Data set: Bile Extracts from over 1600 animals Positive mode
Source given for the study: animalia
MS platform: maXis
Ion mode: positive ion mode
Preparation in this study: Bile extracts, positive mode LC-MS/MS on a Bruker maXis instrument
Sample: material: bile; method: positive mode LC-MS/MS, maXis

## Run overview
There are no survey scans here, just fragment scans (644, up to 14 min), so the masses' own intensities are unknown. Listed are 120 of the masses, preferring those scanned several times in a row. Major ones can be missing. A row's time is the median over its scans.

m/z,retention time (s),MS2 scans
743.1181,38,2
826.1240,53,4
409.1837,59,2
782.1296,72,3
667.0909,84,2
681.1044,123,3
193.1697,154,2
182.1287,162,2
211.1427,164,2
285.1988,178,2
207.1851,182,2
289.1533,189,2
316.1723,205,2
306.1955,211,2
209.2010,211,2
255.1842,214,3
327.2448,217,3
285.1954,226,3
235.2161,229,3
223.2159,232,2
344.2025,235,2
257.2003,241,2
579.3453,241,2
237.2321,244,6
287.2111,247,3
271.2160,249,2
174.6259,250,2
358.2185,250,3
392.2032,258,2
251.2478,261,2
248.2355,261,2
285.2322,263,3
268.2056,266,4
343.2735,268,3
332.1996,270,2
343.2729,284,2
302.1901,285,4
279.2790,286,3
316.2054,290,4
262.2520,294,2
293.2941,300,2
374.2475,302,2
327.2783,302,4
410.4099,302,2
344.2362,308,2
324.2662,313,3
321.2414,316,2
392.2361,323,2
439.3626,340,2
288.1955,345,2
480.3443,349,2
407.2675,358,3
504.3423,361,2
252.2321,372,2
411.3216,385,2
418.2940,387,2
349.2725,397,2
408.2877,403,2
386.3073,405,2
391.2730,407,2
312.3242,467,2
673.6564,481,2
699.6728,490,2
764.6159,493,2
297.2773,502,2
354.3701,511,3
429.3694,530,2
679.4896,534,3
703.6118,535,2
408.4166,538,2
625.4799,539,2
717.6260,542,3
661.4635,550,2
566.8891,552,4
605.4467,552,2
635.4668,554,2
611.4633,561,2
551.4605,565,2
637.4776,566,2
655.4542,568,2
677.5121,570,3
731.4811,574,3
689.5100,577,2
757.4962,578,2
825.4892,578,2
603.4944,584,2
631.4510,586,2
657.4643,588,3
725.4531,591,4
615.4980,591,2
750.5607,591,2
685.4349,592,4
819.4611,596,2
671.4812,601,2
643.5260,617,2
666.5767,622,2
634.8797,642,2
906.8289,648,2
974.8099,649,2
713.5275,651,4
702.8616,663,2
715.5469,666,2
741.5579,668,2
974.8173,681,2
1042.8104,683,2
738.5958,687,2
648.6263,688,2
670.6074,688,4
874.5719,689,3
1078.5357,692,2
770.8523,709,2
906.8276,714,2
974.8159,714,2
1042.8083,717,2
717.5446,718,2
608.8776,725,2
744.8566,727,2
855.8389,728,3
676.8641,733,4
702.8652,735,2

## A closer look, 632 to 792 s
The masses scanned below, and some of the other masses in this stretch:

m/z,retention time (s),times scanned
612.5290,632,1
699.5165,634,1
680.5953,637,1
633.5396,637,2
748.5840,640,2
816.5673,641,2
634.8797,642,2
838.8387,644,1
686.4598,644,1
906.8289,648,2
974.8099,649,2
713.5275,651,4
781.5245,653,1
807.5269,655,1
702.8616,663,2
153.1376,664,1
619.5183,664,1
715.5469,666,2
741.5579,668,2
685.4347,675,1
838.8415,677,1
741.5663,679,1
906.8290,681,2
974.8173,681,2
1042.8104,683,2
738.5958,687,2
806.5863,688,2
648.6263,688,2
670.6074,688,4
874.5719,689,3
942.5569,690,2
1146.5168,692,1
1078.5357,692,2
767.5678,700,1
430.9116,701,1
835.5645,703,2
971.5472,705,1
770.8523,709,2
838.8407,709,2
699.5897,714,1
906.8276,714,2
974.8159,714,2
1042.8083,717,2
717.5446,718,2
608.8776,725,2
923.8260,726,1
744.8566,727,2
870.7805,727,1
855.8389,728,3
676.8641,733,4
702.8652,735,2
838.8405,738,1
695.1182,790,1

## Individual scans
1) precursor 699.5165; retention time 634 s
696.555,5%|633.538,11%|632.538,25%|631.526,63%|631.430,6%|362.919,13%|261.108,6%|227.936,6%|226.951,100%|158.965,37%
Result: Likely inorganic or metal-containing ion. A better scan would help confirm this. (p = 0.78)

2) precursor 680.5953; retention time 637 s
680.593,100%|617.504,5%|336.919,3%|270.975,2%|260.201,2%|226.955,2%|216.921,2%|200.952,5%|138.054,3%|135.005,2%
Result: Best ion formula, uncertain: C45H78NO3+. Another ion of the same compound would help confirm this.

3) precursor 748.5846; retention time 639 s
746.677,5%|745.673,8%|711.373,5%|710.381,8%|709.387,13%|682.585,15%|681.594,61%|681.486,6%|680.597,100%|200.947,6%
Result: Best ion formula, uncertain: C41H83NO8P+. (p = 0.66)

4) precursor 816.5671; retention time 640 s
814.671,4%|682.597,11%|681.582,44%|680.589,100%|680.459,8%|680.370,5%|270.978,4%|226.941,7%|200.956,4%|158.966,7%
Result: Best ion formula, uncertain: C44H83NO10P+. A better scan would help confirm this.

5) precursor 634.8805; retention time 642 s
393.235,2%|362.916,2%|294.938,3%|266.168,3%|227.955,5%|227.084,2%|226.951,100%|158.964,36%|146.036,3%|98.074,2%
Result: Likely salt cluster ion. (p = 0.80)

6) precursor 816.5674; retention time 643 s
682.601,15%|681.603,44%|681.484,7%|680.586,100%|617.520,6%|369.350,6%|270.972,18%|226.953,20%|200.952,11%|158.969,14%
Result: Best ion formula, uncertain: C44H83NO10P+. A better scan would help confirm this. (p = 0.72).
Fragment ions:
- m/z 158.969 CH4O7P+
- m/z 369.350 C27H45+
- m/z 681.484 C39H70O7P+
- m/z 681.603 C42H81O6+

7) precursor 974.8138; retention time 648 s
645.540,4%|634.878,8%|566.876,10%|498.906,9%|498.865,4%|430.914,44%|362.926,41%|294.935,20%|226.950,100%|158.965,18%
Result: Likely salt cluster ion. (p = 0.65)

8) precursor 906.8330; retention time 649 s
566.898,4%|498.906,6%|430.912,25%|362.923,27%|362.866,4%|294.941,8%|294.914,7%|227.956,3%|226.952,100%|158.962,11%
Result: Probably not a sample metabolite as such: salt cluster ion, C13H9O22F6Na12+. A better scan would help confirm this. (p = 0.76)

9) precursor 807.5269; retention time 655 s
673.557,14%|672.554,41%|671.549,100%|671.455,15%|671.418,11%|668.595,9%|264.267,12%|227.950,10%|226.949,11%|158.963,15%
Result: Best ion formula, uncertain: C44H81KO8P+. Another ion of the same compound would help confirm this.

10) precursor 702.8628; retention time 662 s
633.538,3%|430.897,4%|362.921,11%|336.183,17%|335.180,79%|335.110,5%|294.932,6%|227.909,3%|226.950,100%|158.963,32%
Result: Likely salt cluster ion. A better scan would help confirm this. (p = 0.80)

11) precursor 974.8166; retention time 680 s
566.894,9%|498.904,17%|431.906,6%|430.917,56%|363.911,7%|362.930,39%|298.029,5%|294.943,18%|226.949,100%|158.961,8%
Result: Best ion formula, uncertain: C63H108NO6+. A better scan would help confirm this. Much of the strong signal is not assigned to this ion.

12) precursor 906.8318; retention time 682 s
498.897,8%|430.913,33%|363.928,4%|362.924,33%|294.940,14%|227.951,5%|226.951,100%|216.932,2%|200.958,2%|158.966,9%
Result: Likely salt cluster ion. A better scan would help confirm this. (p = 0.88)

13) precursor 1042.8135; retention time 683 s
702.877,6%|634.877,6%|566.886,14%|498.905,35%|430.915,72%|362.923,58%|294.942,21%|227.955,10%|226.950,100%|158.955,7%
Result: Probably not a sample metabolite as such: salt cluster ion, C15H13O28F3Na15+. (p = 0.95)

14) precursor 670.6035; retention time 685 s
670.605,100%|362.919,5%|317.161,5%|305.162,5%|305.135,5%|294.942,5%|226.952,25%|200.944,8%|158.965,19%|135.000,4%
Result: Likely inorganic or metal-containing ion. A better scan would help confirm this. (p = 0.78)

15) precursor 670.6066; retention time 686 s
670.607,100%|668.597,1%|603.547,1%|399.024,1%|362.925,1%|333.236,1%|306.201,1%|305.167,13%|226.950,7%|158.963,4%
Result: Best ion formula, uncertain: C44H80NO3+. A better scan would help confirm this.

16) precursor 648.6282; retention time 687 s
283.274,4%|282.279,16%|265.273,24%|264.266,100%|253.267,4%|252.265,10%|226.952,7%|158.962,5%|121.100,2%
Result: [M+H]+ of Cer 18:1;O2/24:1, C42H81NO3 (rule-based lipid annotation).
Fragment ions:
- m/z 264.266 C18H34N+
- m/z 282.279 C18H36NO+

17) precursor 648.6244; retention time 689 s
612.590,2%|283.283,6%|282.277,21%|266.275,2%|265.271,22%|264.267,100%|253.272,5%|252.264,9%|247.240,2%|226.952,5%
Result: Fragments are those of a ceramide. Mass fits Cer 18:1;O2/24:1, C42H81NO3, as [M+H]+.
Fragment ions:
- m/z 264.267 C18H34N+
- m/z 282.277 C18H36NO+

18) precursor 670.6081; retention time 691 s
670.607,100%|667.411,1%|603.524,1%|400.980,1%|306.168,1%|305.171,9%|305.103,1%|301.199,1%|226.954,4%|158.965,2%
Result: Elutes with scan 16, and together they fit one molecule, C42H81NO3, as [M+H]+ there and [M+Na]+ here. That would make the ion C42H81NNaO3+.

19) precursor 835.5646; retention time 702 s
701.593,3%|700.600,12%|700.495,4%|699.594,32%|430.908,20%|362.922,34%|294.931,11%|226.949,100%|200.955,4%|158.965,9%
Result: Best ion formula, uncertain: C46H85KO8P+. Another ion of the same compound would help confirm this. (p = 0.78).
Fragment ions:
- m/z 200.955 CH7KO7P+
- m/z 226.949 C6H5KO5P+

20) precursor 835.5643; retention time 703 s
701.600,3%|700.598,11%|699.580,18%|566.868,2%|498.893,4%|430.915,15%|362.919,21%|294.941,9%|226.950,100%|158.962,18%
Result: Best ion formula, uncertain: C46H85KO8P+. Another ion of the same compound would help confirm this. (p = 0.78).
Fragment ions:
- m/z 158.962 C3H5KO3P+
- m/z 226.950 C6H5KO5P+

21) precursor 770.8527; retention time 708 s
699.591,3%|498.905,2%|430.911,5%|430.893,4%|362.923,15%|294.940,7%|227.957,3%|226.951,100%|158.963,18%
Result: Likely salt cluster ion. A better scan would help confirm this. (p = 0.88)

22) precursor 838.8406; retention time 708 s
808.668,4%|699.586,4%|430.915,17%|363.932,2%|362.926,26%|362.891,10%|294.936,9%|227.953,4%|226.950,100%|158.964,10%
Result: Likely salt cluster ion. (p = 0.89)

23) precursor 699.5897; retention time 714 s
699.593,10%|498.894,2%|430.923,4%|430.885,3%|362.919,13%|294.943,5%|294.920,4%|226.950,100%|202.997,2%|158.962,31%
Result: Likely inorganic or metal-containing ion. (p = 0.80)

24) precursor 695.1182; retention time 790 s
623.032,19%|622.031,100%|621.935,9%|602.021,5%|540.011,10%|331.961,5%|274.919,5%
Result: Tentative formulas, best first: C20H33N4O19P2+ 0.23. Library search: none.

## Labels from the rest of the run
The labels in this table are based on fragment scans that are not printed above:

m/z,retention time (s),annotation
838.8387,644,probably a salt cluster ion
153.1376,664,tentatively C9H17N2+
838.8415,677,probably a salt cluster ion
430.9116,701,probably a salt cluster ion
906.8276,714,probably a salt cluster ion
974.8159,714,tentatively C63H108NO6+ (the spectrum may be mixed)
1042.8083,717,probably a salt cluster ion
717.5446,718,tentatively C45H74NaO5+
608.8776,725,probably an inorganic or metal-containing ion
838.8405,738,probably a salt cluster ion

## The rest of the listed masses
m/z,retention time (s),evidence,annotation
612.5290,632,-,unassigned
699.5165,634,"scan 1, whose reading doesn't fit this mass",unassigned
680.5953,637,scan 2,tentatively C45H78NO3+
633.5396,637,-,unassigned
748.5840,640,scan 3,tentatively C41H83NO8P+
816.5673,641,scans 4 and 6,tentatively C44H83NO10P+
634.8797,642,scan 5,probably a salt cluster ion
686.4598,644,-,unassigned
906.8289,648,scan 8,probably a salt cluster ion
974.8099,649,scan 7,probably a salt cluster ion
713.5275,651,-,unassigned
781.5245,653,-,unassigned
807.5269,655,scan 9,tentatively C44H81KO8P+
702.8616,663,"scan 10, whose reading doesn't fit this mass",unassigned
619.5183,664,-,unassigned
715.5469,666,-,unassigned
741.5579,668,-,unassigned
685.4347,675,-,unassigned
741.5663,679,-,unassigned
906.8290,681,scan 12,probably a salt cluster ion
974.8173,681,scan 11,tentatively C63H108NO6+ (the spectrum may be mixed)
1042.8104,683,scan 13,probably a salt cluster ion
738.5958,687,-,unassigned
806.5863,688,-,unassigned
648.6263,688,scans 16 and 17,"Cer 18:1;O2/24:1, C42H81NO3 [M+H]+"
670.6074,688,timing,probably [M+Na]+ of the molecule that gives 648.6263 (Cer 18:1;O2/24:1)
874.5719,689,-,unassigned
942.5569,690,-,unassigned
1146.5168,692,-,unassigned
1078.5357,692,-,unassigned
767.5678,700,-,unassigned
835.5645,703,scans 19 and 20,tentatively C46H85KO8P+
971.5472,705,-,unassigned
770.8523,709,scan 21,probably a salt cluster ion
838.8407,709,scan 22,probably a salt cluster ion
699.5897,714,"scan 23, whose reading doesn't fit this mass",unassigned
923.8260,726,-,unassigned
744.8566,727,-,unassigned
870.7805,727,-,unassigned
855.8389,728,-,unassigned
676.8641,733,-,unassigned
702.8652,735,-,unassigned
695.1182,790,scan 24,unassigned

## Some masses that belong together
- At 688 s, 2 masses probably come from one molecule, Cer 18:1;O2/24:1 (C42H81NO3): 648.6263 [M+H]+ and 670.6074 [M+Na]+.